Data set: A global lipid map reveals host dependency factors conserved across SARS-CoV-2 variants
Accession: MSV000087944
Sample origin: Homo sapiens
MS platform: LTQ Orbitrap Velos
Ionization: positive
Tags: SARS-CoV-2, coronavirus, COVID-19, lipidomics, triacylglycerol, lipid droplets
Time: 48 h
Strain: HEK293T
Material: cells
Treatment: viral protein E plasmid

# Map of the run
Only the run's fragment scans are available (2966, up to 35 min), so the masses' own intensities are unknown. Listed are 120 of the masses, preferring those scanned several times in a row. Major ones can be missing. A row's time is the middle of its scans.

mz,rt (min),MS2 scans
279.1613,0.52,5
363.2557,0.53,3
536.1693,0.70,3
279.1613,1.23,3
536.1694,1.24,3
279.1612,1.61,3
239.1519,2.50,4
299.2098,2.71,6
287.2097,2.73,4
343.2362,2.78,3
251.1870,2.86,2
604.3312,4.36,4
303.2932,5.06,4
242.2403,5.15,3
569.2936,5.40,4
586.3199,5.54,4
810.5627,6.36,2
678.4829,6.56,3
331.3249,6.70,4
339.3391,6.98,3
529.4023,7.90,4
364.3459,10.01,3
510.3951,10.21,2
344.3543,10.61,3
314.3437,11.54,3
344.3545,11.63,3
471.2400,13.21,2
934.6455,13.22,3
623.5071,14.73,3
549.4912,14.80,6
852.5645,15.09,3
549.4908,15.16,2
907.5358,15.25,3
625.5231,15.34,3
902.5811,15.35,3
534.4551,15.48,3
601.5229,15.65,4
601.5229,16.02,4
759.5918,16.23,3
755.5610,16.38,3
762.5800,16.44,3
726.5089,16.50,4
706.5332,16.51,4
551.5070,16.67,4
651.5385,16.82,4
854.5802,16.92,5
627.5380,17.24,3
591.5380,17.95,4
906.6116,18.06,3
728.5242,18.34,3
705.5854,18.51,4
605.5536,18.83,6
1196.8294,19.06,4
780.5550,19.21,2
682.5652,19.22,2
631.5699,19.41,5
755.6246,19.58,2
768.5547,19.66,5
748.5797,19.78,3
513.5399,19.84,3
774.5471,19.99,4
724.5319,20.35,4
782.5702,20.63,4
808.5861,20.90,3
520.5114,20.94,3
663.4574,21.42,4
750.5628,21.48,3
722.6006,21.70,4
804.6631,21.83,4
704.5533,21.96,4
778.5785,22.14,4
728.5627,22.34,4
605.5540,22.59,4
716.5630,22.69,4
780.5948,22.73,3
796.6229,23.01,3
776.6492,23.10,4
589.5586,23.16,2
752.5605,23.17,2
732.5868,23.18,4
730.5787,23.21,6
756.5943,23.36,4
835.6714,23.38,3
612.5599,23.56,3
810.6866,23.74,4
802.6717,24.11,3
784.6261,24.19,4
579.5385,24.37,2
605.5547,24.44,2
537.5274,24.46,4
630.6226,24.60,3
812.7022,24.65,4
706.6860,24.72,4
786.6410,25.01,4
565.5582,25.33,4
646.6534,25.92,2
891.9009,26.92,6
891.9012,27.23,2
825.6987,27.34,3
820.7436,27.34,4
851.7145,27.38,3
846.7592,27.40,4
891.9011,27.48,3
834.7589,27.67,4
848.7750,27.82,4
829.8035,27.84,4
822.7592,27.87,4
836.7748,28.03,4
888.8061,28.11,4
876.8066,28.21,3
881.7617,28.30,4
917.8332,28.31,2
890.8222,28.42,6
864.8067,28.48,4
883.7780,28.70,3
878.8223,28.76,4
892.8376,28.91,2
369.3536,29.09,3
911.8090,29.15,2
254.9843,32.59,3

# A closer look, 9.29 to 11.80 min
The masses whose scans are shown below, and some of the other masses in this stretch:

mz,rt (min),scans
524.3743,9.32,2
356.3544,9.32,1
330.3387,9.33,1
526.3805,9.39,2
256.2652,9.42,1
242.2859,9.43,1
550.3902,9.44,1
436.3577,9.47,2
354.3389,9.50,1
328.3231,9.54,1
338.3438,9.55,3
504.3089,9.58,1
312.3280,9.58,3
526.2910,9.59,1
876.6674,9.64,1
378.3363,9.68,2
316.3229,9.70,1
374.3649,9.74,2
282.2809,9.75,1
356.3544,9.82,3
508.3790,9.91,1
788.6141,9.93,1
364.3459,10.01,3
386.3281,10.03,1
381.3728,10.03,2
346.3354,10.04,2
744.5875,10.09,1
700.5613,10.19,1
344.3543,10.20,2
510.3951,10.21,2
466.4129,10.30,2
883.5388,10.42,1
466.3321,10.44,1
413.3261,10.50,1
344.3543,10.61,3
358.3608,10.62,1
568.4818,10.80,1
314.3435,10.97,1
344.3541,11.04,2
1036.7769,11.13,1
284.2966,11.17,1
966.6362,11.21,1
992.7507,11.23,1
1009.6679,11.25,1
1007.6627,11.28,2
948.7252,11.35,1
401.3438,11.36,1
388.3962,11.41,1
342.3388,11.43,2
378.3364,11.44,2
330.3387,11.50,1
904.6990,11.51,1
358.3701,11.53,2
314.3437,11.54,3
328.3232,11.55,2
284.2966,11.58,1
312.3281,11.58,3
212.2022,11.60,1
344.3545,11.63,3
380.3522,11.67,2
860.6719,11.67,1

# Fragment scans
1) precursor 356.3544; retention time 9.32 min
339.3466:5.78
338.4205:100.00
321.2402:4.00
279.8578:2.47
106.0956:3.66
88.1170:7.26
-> Ion formula probably C22H46NO2+. Some main peaks are unassigned, so the spectrum may be mixed.

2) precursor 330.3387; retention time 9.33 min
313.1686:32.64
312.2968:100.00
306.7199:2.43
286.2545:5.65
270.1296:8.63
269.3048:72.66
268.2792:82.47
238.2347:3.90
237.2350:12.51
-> The ion is C20H44NO2+. A better scan would help confirm this. Some main peaks are unassigned, so the spectrum may be mixed.

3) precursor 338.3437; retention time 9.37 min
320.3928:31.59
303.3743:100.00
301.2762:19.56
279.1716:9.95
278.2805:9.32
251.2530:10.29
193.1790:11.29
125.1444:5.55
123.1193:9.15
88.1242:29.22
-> Ion formula probably C22H44NO+. A better scan would help confirm this. Some main peaks are unassigned, so the spectrum may be mixed.

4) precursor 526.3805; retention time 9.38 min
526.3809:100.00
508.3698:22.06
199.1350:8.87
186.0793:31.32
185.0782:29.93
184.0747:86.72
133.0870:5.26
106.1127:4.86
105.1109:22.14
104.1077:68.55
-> The ion is C26H55NO7P+. What was isolated is the M+2 isotope of that ion. Estimated probability 0.97.

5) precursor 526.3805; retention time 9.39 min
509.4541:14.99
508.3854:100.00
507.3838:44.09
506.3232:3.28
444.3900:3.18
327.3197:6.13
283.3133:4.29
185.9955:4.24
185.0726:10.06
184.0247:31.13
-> The ion is C26H55NO7P+. What was isolated is the M+2 isotope of that ion.

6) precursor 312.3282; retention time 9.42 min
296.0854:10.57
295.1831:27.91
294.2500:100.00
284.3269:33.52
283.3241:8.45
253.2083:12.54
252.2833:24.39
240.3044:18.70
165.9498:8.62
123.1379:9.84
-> Ion formula probably C20H42NO+. A better scan would help confirm this. Some main peaks are unassigned, so the spectrum may be mixed.

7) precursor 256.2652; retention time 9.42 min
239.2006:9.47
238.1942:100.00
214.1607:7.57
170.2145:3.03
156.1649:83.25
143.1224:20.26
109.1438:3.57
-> Ion formula probably C16H34NO+. A better scan would help confirm this. Some main peaks are unassigned, so the spectrum may be mixed.

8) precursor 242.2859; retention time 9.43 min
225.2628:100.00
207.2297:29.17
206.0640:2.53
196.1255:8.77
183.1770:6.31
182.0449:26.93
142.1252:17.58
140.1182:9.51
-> Ion formula probably C16H36N+.

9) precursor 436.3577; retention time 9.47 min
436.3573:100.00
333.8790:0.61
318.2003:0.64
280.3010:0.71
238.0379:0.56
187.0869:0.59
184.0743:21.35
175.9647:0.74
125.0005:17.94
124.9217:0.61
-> Ion formula probably C23H51NO4P+. Estimated probability 0.83.
Chance of each structure:
2-[hydroxy(octadecoxy)phosphoryl]oxyethyl-trimethylazanium, CCCCCCCCCCCCCCCCCCOP(=O)([O-])OCC[N+](C)(C)C as [M+H]+, p=0.20
CCCCCCCCCCCCCCCCC(C)OP(=O)(O)OCC[N+](C)(C)C as [M]+, p=0.07
CCCCCCCCCCCCCCC(CCC)OP(=O)(O)OCC[N+](C)(C)C as [M]+, p=0.06
CCCCCCCCCCCOP(=O)([O-])OCC[N+](C)(C)CCCCCCCC as [M+H]+, p=0.05
not listed, p=0.62
Fragment ions:
436.3573: precursor
184.0743: C5H15NO4P+
125.0005: C2H6O4P+

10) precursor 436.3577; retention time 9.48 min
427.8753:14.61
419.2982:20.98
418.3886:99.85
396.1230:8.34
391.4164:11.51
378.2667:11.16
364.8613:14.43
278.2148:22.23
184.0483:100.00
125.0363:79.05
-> Ion formula probably C23H51NO4P+. A better scan would help confirm this. Some main peaks are unassigned, so the spectrum may be mixed.

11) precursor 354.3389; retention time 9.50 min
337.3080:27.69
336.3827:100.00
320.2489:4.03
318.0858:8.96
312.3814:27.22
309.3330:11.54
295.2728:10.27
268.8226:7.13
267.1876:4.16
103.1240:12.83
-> Ion formula probably C22H44NO2+. Some main peaks are unassigned, so the spectrum may be mixed.

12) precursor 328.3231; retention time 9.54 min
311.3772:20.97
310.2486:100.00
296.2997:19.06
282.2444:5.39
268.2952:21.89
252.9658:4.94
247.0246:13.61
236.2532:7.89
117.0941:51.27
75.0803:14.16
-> Ion formula probably C20H42NO2+. Some main peaks are unassigned, so the spectrum may be mixed.

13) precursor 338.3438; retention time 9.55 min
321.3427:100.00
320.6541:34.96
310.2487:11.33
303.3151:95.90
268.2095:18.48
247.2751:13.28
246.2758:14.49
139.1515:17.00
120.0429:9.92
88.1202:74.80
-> Ion formula probably C22H44NO+. Some main peaks are unassigned, so the spectrum may be mixed.

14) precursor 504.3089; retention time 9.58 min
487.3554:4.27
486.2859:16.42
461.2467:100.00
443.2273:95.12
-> The ion is C23H48NNaO7P+. A better scan would help confirm this. Some main peaks are unassigned, so the spectrum may be mixed.

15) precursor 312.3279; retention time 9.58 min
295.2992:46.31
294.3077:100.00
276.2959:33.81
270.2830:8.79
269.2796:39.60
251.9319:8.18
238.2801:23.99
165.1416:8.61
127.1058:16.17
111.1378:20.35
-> Ion formula probably C20H42NO+. A better scan would help confirm this. Some main peaks are unassigned, so the spectrum may be mixed.

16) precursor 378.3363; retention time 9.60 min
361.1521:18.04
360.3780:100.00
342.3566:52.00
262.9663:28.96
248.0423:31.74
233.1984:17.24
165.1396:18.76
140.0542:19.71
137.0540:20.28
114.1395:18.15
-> The ion is C22H45NNaO2+. This ion alone may not settle the call. Some main peaks are unassigned, so the spectrum may be mixed.

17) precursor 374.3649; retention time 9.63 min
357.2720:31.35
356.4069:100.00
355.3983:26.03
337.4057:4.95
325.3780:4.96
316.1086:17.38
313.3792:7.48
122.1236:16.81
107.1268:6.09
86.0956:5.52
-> Ion formula probably C22H48NO3+. This ion alone may not settle the call. Some main peaks are unassigned, so the spectrum may be mixed.

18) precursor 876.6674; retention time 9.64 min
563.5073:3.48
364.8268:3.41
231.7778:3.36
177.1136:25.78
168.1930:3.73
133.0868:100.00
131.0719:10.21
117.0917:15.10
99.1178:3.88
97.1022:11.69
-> Likely formula C44H90O15 ([M+NH4]+, ion C44H94NO15+). Estimated probability 0.81.
Chance of each structure for C44H90O15 [M+NH4]+:
CCCCCCCCCCCCCCCCOCCOCCOCCOCCOCCOCCOCCOCCOCCOCCOCCOCCOCCOCCO, p=0.48
not listed, p=0.52
Fragment ions:
177.1136: C8H17O4+
133.0868: C6H13O3+
131.0719: C6H11O3+
117.0917: C6H13O2+
97.1022: C7H13+

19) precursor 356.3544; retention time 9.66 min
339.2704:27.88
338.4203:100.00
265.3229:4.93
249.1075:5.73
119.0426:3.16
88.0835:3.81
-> The ion is C22H46NO2+. Some main peaks are unassigned, so the spectrum may be mixed.

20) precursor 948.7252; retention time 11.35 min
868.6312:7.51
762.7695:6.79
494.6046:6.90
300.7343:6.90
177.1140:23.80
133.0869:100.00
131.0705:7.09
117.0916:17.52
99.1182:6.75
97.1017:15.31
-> Tentatively CCCCCCCCCCCCCCCCCCOCCOCCOCCOCCOCCOCCOCCOCCOCCOCCOCCOCCOCCOCCOCCO or a related isomer (C48H98O16, [M+NH4]+). Estimated probability 0.58.
Fragment ions:
177.1140: C8H17O4+
133.0869: C6H13O3+
131.0705: C6H11O3+
117.0916: C6H13O2+
99.1182: C7H15+
97.1017: C7H13+

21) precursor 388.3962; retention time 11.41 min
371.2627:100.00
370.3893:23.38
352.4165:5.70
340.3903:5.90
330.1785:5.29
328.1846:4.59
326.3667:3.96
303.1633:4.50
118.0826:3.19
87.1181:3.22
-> Ion formula probably C27H50N+. Some main peaks are unassigned, so the spectrum may be mixed.

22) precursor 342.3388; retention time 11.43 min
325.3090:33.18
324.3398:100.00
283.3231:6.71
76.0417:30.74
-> The ion is C21H44NO2+. A better scan would help confirm this. Some main peaks are unassigned, so the spectrum may be mixed.

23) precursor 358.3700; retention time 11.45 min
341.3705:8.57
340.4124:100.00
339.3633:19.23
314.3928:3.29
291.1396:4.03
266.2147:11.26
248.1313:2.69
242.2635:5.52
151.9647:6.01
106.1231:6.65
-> Ion formula probably C22H48NO2+. Some main peaks are unassigned, so the spectrum may be mixed.

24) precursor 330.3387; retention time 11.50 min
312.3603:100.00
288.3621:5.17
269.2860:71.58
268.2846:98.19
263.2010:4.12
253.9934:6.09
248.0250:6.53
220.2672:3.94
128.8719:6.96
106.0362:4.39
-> Ion formula probably C20H44NO2+. Some main peaks are unassigned, so the spectrum may be mixed.

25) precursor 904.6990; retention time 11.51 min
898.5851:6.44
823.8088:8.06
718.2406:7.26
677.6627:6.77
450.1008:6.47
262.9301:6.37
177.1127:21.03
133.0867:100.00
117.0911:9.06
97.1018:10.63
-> Tentatively CCCCCCCCCCCCCCCCCCOCCOCCOCCOCCOCCOCCOCCOCCOCCOCCOCCOCCOCCOCCO or a related isomer (C46H94O15, [M+NH4]+). A better scan would help confirm this. Estimated probability 0.55.
Fragment ions:
177.1127: C8H17O4+
133.0867: C6H13O3+
117.0911: C6H13O2+
97.1018: C7H13+

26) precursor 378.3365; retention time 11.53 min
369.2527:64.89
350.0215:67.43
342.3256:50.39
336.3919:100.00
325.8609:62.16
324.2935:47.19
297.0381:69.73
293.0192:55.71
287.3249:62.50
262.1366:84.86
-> Ion formula probably C22H45NNaO2+. This ion alone may not settle the call. Some main peaks are unassigned, so the spectrum may be mixed.

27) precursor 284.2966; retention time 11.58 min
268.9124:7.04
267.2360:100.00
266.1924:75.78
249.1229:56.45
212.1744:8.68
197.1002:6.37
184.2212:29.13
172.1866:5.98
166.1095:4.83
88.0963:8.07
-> Ion formula probably C18H38NO+. A better scan would help confirm this. Some main peaks are unassigned, so the spectrum may be mixed.

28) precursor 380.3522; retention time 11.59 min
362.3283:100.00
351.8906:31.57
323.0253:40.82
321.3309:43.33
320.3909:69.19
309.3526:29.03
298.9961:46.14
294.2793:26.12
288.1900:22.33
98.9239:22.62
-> Ion formula probably C22H47NNaO2+. This ion alone may not settle the call. Some main peaks are unassigned, so the spectrum may be mixed.

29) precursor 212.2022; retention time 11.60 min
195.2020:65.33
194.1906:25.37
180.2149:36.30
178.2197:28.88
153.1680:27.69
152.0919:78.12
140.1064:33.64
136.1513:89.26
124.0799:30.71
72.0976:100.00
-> Ion formula probably C13H26NO+. A better scan would help confirm this. Some main peaks are unassigned, so the spectrum may be mixed.

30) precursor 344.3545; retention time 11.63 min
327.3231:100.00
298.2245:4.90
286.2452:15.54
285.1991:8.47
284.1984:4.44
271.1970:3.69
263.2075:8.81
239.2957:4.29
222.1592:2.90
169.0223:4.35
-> The ion is C21H46NO2+. A better scan would help confirm this.

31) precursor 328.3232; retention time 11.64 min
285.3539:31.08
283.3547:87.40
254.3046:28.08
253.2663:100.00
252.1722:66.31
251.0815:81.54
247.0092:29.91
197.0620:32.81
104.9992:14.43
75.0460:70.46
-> Ion formula probably C20H42NO2+. Some main peaks are unassigned, so the spectrum may be mixed.

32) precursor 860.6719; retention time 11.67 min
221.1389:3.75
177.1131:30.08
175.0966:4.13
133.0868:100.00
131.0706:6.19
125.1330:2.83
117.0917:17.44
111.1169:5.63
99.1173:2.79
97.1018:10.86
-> Tentatively CCCCCCCCCCCCCCCCCCOCCOCCOCCOCCOCCOCCOCCOCCOCCOCCOCCOCCOCCO or a related isomer (C44H90O14, [M+NH4]+). Estimated probability 0.54.
Fragment ions:
177.1131: C8H17O4+
175.0966: C8H15O4+
133.0868: C6H13O3+
131.0706: C6H11O3+
117.0917: C6H13O2+
111.1169: C8H15+
97.1018: C7H13+

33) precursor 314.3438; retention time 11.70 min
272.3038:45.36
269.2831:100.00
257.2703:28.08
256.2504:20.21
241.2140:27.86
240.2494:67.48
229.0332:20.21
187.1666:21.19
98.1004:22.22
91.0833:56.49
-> Ion formula probably C20H44NO+. A better scan would help confirm this. Some main peaks are unassigned, so the spectrum may be mixed.

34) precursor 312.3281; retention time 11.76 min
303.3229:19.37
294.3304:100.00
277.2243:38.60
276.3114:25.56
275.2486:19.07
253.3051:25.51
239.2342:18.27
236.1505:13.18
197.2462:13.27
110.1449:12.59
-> Ion formula probably C20H42NO+. A better scan would help confirm this. Some main peaks are unassigned, so the spectrum may be mixed.

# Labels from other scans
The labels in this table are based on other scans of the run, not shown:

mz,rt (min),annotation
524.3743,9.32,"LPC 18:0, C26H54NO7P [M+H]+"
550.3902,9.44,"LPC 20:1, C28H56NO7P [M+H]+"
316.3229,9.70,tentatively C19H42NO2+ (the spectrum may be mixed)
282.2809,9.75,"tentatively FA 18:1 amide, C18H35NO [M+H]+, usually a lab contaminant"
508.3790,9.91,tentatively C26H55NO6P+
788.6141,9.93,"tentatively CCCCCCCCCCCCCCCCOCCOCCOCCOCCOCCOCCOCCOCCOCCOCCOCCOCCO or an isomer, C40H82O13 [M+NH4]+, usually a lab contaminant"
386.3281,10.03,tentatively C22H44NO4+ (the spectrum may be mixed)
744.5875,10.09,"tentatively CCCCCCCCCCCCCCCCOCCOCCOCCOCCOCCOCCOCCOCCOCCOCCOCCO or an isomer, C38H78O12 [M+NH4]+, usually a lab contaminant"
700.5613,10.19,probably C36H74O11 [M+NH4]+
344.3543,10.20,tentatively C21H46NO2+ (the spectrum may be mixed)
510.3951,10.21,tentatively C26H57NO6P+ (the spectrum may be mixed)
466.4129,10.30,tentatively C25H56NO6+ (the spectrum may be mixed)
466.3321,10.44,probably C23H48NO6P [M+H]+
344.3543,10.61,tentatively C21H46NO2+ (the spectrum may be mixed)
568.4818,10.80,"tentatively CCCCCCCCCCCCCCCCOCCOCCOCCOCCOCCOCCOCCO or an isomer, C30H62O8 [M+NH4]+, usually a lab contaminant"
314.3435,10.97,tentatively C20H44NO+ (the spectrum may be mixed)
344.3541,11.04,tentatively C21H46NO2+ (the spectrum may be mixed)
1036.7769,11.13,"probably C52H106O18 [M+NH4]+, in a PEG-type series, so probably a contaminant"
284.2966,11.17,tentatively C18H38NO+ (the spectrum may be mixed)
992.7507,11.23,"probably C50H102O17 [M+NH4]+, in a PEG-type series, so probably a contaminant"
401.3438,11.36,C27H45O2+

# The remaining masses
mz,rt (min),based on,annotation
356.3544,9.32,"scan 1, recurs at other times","tentatively C22H46NO2+ (the spectrum may be mixed) (perhaps background, or a peak's tail)"
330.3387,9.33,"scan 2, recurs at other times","probably C20H44NO2+ (the spectrum may be mixed) (perhaps background, or a peak's tail)"
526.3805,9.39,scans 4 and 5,perhaps an isotope peak of C26H55NO7P+
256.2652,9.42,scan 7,tentatively C16H34NO+ (the spectrum may be mixed)
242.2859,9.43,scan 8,tentatively C16H36N+
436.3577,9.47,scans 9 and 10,tentatively C23H51NO4P+
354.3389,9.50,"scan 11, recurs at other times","tentatively C22H44NO2+ (the spectrum may be mixed) (perhaps background, or a peak's tail)"
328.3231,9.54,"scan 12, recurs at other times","tentatively C20H42NO2+ (the spectrum may be mixed) (perhaps background, or a peak's tail)"
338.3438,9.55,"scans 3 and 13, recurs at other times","tentatively C22H44NO+ (the spectrum may be mixed) (perhaps background, or a peak's tail)"
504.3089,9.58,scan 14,probably C23H48NNaO7P+ (the spectrum may be mixed)
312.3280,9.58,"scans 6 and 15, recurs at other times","tentatively C20H42NO+ (the spectrum may be mixed) (perhaps background, or a peak's tail)"
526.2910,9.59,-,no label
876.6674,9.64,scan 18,probably C44H90O15 [M+NH4]+
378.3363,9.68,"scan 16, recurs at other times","probably C22H45NNaO2+ (the spectrum may be mixed) (perhaps background, or a peak's tail)"
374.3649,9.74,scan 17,tentatively C22H48NO3+ (the spectrum may be mixed)
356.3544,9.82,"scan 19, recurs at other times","probably C22H46NO2+ (the spectrum may be mixed) (perhaps background, or a peak's tail)"
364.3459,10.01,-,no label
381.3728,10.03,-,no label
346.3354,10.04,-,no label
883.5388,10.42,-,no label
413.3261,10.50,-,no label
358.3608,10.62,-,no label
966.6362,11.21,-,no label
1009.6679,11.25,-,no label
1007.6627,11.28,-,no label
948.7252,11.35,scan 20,"tentatively CCCCCCCCCCCCCCCCCCOCCOCCOCCOCCOCCOCCOCCOCCOCCOCCOCCOCCOCCOCCOCCO or an isomer, C48H98O16 [M+NH4]+, usually a lab contaminant"
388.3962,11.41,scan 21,tentatively C27H50N+ (the spectrum may be mixed)
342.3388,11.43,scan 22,probably C21H44NO2+ (the spectrum may be mixed)
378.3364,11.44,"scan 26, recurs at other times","tentatively C22H45NNaO2+ (the spectrum may be mixed) (perhaps background, or a peak's tail)"
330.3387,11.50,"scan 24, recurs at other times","tentatively C20H44NO2+ (the spectrum may be mixed) (perhaps background, or a peak's tail)"
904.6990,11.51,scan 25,"tentatively CCCCCCCCCCCCCCCCCCOCCOCCOCCOCCOCCOCCOCCOCCOCCOCCOCCOCCOCCOCCO or an isomer, C46H94O15 [M+NH4]+, usually a lab contaminant"
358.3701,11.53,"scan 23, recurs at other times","tentatively C22H48NO2+ (the spectrum may be mixed) (perhaps background, or a peak's tail)"
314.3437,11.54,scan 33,tentatively C20H44NO+ (the spectrum may be mixed)
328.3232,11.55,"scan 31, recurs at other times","tentatively C20H42NO2+ (the spectrum may be mixed) (perhaps background, or a peak's tail)"
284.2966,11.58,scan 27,tentatively C18H38NO+ (the spectrum may be mixed)
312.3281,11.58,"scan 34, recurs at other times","tentatively C20H42NO+ (the spectrum may be mixed) (perhaps background, or a peak's tail)"
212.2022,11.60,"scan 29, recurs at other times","tentatively C13H26NO+ (the spectrum may be mixed) (perhaps background, or a peak's tail)"
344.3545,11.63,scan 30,probably C21H46NO2+
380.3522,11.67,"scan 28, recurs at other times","tentatively C22H47NNaO2+ (the spectrum may be mixed) (perhaps background, or a peak's tail)"
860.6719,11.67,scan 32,"tentatively CCCCCCCCCCCCCCCCCCOCCOCCOCCOCCOCCOCCOCCOCCOCCOCCOCCOCCOCCO or an isomer, C44H90O14 [M+NH4]+, usually a lab contaminant"